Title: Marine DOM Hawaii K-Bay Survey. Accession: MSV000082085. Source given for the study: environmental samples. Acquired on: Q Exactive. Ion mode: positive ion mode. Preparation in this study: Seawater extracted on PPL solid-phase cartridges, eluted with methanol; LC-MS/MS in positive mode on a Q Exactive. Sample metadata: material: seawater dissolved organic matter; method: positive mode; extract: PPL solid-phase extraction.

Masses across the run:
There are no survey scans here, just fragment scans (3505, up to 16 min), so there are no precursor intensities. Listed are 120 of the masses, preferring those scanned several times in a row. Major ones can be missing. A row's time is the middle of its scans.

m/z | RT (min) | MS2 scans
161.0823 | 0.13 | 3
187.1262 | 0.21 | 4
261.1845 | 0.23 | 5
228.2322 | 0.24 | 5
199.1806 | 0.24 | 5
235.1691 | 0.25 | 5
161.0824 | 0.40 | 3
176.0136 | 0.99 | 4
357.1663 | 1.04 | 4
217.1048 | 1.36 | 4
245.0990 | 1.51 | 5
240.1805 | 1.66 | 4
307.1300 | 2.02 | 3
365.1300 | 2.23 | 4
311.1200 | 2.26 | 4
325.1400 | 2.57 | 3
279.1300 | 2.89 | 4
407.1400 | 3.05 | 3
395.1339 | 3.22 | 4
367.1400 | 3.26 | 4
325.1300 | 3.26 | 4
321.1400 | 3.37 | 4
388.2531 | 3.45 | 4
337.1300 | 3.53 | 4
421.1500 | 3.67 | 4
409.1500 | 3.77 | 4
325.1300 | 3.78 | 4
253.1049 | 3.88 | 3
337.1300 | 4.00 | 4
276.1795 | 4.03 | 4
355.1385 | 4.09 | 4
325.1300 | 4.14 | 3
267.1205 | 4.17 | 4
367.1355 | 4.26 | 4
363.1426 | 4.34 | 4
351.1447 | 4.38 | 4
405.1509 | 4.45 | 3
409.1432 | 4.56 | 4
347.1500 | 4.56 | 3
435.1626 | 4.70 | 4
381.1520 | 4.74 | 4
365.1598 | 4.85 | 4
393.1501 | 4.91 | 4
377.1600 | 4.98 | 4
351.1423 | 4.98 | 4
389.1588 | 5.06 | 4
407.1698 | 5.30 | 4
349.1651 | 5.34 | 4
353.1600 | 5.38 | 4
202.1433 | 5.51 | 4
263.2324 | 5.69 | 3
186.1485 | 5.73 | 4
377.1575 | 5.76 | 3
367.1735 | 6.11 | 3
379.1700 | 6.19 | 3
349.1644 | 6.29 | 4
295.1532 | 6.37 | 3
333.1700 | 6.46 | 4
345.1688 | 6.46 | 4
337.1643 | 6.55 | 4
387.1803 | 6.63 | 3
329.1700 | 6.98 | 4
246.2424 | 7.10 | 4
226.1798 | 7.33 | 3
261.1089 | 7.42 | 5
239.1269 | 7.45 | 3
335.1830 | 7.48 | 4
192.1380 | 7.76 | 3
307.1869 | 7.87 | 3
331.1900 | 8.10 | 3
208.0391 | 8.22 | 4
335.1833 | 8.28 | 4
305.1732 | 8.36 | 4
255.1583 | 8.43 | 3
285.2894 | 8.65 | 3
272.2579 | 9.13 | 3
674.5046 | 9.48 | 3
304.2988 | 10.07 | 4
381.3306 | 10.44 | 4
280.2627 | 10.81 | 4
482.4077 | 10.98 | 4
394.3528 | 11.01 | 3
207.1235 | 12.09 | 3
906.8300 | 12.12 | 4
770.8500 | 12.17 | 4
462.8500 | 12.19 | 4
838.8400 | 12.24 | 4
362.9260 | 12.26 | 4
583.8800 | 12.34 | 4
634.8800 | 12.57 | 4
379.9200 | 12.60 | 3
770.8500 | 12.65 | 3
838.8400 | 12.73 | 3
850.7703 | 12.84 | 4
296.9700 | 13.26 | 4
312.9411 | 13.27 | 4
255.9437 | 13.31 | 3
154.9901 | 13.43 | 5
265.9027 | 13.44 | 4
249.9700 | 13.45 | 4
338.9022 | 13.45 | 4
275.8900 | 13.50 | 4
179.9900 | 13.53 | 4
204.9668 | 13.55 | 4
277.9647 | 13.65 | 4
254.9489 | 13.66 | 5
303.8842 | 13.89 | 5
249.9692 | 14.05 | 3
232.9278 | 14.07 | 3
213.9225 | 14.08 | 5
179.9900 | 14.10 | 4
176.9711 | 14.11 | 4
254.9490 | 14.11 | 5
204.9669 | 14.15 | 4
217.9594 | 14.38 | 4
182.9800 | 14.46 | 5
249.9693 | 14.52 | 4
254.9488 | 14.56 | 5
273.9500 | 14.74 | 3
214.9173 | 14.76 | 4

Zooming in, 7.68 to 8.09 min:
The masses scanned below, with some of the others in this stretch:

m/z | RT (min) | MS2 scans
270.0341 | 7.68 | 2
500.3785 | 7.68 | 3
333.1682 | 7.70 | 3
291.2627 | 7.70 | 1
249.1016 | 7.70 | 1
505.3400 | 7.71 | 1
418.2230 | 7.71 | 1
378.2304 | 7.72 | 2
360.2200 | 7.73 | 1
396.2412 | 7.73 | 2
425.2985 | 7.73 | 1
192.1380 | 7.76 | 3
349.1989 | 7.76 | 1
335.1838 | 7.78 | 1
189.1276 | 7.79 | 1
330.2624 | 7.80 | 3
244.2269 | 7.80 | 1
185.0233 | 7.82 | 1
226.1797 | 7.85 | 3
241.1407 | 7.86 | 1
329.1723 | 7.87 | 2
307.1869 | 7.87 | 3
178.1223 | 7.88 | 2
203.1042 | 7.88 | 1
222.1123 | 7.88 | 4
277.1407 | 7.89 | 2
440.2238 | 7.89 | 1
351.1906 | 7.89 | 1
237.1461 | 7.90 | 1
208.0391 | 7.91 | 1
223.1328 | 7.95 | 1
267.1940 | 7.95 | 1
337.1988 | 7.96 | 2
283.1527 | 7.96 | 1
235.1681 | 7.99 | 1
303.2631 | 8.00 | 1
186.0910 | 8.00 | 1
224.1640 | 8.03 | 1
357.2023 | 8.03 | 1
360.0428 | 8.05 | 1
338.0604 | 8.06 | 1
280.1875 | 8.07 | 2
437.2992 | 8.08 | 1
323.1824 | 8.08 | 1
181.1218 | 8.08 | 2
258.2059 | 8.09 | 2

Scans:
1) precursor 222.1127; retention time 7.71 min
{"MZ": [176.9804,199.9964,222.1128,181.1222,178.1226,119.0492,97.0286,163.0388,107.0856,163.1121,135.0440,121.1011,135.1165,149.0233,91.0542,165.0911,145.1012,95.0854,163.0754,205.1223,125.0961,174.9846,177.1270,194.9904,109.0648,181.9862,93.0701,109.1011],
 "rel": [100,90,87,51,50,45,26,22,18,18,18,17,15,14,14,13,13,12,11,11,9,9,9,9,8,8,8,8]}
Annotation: Tentative composition C12H16NO3+. Estimated probability 0.79.
Annotated peaks: 91.0542 C7H7+ | 93.0701 C7H9+ | 95.0854 C7H11+ | 97.0286 C5H5O2+ | 107.0856 C8H11+ | 109.0648 C7H9O+ | 109.1011 C8H13+ | 119.0492 C8H7O+ | 121.1011 C9H13+ | 125.0961 C8H13O+ | 135.0440 C8H7O2+ | 135.1165 C10H15+ | 145.1012 C11H13+ | 149.0233 C8H5O3+ | 163.0388 C9H7O3+ | 163.0754 C10H11O2+ | 163.1121 C11H15O+ | 165.0911 C10H13O2+ | 178.1226 C11H16NO+ | 222.1128 C12H16NO3+ precursor

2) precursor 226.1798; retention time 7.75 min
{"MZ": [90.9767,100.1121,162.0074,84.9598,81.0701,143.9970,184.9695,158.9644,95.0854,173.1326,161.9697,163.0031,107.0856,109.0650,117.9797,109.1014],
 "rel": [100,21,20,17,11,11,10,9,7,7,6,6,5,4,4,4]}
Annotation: Tentative composition C13H24NO2+. This scan alone may not settle the call. Some main peaks are unassigned, so the spectrum may be mixed.

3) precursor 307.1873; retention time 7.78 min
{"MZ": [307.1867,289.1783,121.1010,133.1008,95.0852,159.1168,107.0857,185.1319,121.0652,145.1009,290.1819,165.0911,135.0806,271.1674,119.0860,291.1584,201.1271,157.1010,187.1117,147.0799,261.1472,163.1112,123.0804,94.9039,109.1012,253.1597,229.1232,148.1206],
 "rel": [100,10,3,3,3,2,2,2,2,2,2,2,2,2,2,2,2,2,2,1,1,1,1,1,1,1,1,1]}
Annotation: Tentative composition C16H28NaO4+. Estimated probability 0.84.
Annotated peaks: 95.0852 C7H11+ | 107.0857 C8H11+ | 109.1012 C8H13+ | 119.0860 C9H11+ | 121.0652 C8H9O+ | 121.1010 C9H13+ | 123.0804 C8H11O+ | 133.1008 C10H13+ | 135.0806 C9H11O+ | 145.1009 C11H13+ | 147.0799 C10H11O+ | 157.1010 C12H13+ | 159.1168 C12H15+ | 163.1112 C11H15O+ | 165.0911 C10H13O2+ | 185.1319 C14H17+ | 187.1117 C13H15O+ | 201.1271 C14H17O+ | 261.1472 C14H22NaO3+ | 289.1783 C16H26NaO3+ | 291.1584 C15H24NaO4+ | 307.1867 C16H28NaO4+ precursor

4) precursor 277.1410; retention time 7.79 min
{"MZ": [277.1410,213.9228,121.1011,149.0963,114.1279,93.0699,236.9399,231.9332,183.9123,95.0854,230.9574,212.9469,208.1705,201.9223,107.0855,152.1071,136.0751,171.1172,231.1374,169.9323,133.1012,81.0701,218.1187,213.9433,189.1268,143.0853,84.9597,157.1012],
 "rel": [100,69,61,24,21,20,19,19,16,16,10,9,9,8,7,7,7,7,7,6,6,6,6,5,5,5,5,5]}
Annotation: Tentative composition C14H22NaO4+. The call may need more than this one scan.

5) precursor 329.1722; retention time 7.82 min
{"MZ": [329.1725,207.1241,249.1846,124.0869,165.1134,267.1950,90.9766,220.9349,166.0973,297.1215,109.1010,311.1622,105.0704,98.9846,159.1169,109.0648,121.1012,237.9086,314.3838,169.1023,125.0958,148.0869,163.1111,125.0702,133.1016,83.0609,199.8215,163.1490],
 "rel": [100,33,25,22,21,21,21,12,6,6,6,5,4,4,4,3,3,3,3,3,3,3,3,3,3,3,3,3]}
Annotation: Neutral losses: H2O to 311.1622. Low-mass fragments fit 163.1490 C12H19+, 159.1169 C12H15+, 133.1016 C10H13+, 121.1012 C9H13+, 109.1010 C8H13+, 105.0704 C8H9+, 83.0609 C4H7N2+.

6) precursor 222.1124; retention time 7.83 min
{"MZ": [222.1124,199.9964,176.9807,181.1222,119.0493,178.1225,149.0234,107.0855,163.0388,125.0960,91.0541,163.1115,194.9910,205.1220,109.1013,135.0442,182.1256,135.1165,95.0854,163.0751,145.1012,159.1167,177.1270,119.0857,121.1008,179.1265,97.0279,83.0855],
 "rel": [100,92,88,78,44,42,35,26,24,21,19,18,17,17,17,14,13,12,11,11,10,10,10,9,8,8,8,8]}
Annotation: Tentative composition C12H16NO3+.

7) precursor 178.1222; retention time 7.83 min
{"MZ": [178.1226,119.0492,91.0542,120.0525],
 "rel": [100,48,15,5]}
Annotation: Ion formula C11H16NO+; adduct and structure open. Estimated probability 1.00.
Annotated peaks: 91.0542 C7H7+ | 119.0492 C8H7O+ | 178.1226 C11H16NO+ precursor

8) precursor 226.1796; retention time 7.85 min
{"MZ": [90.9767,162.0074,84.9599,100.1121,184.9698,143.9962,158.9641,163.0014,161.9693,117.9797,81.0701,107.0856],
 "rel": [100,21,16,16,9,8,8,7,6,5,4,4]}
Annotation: Tentative composition C13H24NO2+. This scan alone may not settle the call. Some main peaks are unassigned, so the spectrum may be mixed.

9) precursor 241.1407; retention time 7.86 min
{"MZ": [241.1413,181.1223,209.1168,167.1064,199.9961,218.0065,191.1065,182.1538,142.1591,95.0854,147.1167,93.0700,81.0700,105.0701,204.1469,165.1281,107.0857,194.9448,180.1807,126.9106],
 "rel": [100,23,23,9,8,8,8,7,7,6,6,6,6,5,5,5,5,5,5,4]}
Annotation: Unknown.

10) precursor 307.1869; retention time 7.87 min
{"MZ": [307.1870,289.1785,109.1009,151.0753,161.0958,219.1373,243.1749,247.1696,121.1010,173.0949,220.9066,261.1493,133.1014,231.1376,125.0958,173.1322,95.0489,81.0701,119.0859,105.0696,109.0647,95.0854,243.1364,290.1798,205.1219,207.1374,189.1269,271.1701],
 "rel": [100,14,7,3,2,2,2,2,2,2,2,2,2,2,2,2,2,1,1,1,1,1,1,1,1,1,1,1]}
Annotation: Tentative composition C16H28NaO4+. Estimated probability 0.58.
Annotated peaks: 81.0701 C6H9+ | 95.0489 C6H7O+ | 95.0854 C7H11+ | 105.0696 C8H9+ | 109.0647 C7H9O+ | 109.1009 C8H13+ | 119.0859 C9H11+ | 121.1010 C9H13+ | 125.0958 C8H13O+ | 133.1014 C10H13+ | 151.0753 C9H11O2+ | 161.0958 C11H13O+ | 173.0949 C10H14NaO+ | 173.1322 C13H17+ | 189.1269 C13H17O+ | 205.1219 C13H17O2+ | 207.1374 C13H19O2+ | 219.1373 C14H19O2+ | 247.1696 C16H23O2+ | 289.1785 C16H26NaO3+ | 307.1870 C16H28NaO4+ precursor

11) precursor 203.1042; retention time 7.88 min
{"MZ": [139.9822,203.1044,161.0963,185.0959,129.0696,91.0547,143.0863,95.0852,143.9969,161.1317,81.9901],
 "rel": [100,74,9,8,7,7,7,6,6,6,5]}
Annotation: Ion formula C11H16NaO2+; adduct and structure open. Another ion of the same compound would help confirm this. Some main peaks are unassigned, so the spectrum may be mixed.

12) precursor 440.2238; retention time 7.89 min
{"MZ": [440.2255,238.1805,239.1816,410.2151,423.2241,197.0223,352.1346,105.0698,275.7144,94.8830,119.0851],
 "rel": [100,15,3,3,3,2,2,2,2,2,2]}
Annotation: Neutral losses: CH2O to 410.2151. Low-mass fragments fit 119.0851 C9H11+, 105.0698 C8H9+. Tentative formulas, best first: C26H34NO3S+ 0.33.

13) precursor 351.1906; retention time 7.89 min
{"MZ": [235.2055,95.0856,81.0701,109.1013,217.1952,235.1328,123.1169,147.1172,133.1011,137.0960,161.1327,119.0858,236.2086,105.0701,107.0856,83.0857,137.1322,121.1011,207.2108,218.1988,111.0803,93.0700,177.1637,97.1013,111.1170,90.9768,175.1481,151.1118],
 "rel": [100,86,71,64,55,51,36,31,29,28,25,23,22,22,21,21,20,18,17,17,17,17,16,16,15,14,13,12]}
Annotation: Low-mass fragments fit 161.1327 C12H17+, 147.1172 C11H15+, 137.1322 C10H17+, 133.1011 C10H13+, 123.1169 C9H15+, 121.1011 C9H13+, 119.0858 C9H11+, 111.1170 C8H15+, 109.1013 C8H13+, 107.0856 C8H11+, 105.0701 C8H9+, 97.1013 C7H13+, 95.0856 C7H11+, 93.0700 C7H9+, 83.0857 C6H11+, 81.0701 C6H9+. Tentative formulas, best first: C18H27N2O5+ 0.30; C21H28NaO3+ 0.08.

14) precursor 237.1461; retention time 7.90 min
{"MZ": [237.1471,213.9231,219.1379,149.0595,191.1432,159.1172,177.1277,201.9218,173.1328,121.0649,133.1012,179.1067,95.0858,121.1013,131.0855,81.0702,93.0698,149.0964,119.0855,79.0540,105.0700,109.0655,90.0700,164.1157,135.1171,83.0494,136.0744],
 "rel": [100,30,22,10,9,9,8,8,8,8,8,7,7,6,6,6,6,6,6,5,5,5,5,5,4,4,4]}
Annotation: Tentative composition C12H22NaO3+. The call may need more than this one scan.

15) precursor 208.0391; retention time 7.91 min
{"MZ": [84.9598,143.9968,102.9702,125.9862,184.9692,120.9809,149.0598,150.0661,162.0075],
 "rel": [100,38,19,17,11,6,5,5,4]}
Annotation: Reads as calcium adduct ion (CaC7H10N3O2+). Estimated probability 0.80.

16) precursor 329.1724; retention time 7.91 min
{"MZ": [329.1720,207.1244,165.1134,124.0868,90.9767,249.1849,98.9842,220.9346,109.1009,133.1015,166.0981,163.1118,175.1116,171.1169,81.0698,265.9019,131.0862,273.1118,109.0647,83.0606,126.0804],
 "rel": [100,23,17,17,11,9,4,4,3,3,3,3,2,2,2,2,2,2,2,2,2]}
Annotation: Low-mass fragments fit 171.1169 C13H15+, 133.1015 C10H13+, 131.0862 C10H11+, 109.1009 C8H13+, 83.0606 C4H7N2+, 81.0698 C6H9+.

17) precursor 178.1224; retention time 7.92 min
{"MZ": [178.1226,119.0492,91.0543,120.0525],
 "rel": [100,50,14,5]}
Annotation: Ion formula C11H16NO+; adduct and structure open. Estimated probability 1.00.
Annotated peaks: 91.0543 C7H7+ | 119.0492 C8H7O+ | 178.1226 C11H16NO+ precursor

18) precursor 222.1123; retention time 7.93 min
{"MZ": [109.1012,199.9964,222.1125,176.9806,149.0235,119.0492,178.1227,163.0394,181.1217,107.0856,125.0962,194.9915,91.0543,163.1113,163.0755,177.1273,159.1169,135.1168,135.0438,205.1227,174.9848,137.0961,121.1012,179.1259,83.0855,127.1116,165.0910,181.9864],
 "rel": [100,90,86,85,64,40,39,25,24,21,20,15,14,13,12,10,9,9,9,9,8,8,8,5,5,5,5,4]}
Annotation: Tentative composition C12H16NO3+. Estimated probability 0.69.
Annotated peaks: 83.0855 C6H11+ | 91.0543 C7H7+ | 107.0856 C8H11+ | 109.1012 C8H13+ | 119.0492 C8H7O+ | 121.1012 C9H13+ | 125.0962 C8H13O+ | 135.0438 C8H7O2+ | 135.1168 C10H15+ | 137.0961 C9H13O+ | 149.0235 C8H5O3+ | 163.0394 C9H7O3+ | 163.0755 C10H11O2+ | 163.1113 C11H15O+ | 165.0910 C10H13O2+ | 178.1227 C11H16NO+ | 222.1125 C12H16NO3+ precursor

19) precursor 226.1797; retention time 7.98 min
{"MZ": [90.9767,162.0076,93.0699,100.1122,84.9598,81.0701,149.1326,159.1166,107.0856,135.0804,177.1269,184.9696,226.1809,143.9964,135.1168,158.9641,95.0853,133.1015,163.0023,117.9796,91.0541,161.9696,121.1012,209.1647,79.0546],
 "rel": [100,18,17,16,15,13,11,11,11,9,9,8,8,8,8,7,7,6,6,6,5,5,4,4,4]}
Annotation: Tentative composition C13H24NO2+. Some main peaks are unassigned, so the spectrum may be mixed.

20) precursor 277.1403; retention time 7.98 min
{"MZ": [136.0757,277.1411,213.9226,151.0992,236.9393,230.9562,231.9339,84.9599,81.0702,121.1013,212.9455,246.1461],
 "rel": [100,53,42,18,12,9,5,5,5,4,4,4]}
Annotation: Tentative composition C14H22NaO4+. The call may need more than this one scan. Some main peaks are unassigned, so the spectrum may be mixed.

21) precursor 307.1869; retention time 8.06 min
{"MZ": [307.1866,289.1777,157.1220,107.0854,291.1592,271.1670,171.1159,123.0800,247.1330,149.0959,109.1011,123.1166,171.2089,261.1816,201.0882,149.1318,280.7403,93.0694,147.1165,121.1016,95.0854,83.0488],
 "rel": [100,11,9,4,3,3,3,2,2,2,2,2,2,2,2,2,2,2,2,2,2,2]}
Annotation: Tentative composition C16H28NaO4+. Estimated probability 0.64.
Annotated peaks: 83.0488 C5H7O+ | 93.0694 C7H9+ | 95.0854 C7H11+ | 107.0854 C8H11+ | 109.1011 C8H13+ | 121.1016 C9H13+ | 123.0800 C8H11O+ | 123.1166 C9H15+ | 147.1165 C11H15+ | 149.0959 C10H13O+ | 149.1318 C11H17+ | 157.1220 C9H17O2+ | 171.1159 C13H15+ | 261.1816 C15H26NaO2+ | 289.1777 C16H26NaO3+ | 307.1866 C16H28NaO4+ precursor

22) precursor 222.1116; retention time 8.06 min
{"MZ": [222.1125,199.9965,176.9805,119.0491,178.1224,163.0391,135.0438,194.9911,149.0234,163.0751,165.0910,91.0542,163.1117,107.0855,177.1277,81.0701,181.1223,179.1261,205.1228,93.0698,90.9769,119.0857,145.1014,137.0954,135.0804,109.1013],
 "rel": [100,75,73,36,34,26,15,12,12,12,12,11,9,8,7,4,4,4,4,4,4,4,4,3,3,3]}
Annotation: Tentative composition C12H16NO3+. Estimated probability 0.79.
Annotated peaks: 81.0701 C6H9+ | 91.0542 C7H7+ | 93.0698 C7H9+ | 107.0855 C8H11+ | 109.1013 C8H13+ | 119.0491 C8H7O+ | 119.0857 C9H11+ | 135.0438 C8H7O2+ | 135.0804 C9H11O+ | 137.0954 C9H13O+ | 145.1014 C11H13+ | 149.0234 C8H5O3+ | 163.0391 C9H7O3+ | 163.0751 C10H11O2+ | 163.1117 C11H15O+ | 165.0910 C10H13O2+ | 178.1224 C11H16NO+ | 222.1125 C12H16NO3+ precursor

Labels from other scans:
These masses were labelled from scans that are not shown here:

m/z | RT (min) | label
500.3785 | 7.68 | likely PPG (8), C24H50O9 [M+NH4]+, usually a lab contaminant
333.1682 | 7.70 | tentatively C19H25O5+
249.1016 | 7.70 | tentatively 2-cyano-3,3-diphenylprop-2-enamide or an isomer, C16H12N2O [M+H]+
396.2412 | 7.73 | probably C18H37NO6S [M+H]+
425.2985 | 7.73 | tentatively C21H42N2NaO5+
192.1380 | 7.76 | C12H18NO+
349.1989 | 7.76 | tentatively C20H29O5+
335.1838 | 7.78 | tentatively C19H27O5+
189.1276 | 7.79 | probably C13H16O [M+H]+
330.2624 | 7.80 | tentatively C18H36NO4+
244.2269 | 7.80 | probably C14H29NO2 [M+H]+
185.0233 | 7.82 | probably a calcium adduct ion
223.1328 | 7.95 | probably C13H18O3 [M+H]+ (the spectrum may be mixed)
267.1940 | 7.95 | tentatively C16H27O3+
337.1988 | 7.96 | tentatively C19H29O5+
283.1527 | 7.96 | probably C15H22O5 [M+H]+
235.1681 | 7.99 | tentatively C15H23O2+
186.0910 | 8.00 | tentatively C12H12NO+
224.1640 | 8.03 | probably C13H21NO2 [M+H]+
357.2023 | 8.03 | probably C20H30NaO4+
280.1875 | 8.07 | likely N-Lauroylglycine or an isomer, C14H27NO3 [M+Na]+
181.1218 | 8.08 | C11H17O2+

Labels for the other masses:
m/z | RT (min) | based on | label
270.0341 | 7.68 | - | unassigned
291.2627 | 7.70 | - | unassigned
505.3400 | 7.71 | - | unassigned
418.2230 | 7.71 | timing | probably [M+Na]+ of the molecule that gives 396.2412 (C18H37NO6S)
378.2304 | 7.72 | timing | probably [M+H-H2O]+ of the molecule that gives 396.2412 (C18H37NO6S)
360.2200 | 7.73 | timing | probably [M+H-2H2O]+ of the molecule that gives 396.2412 (C18H37NO6S)
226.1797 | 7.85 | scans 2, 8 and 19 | tentatively C13H24NO2+ (the spectrum may be mixed)
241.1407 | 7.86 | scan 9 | unassigned
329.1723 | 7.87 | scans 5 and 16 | unassigned
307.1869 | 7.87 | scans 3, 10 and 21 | tentatively C16H28NaO4+
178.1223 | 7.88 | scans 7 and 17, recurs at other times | C11H16NO+ (perhaps background, or a peak's tail)
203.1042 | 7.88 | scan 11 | probably C11H16NaO2+ (the spectrum may be mixed)
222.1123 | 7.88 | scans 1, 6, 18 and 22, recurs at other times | tentatively C12H16NO3+ (perhaps background, or a peak's tail)
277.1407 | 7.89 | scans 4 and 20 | tentatively C14H22NaO4+
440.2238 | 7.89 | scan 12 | unassigned
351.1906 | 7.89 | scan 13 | unassigned
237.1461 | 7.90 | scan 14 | tentatively C12H22NaO3+
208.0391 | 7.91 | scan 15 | probably a calcium adduct ion
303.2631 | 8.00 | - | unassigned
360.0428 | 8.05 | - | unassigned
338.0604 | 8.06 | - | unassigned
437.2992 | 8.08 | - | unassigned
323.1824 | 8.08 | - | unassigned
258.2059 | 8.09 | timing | probably [M+H]+ of the molecule that gives 280.1875 (likely N-Lauroylglycine or an isomer)

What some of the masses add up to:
- At 7.73 min, 4 masses probably come from one molecule, C18H37NO6S: 396.2412 [M+H]+, 418.2230 [M+Na]+, 378.2304 [M+H-H2O]+ and 360.2200 [M+H-2H2O]+.
- At 8.07 min, 2 masses probably come from one molecule, likely N-Lauroylglycine or an isomer (C14H27NO3): 280.1875 [M+Na]+ and 258.2059 [M+H]+.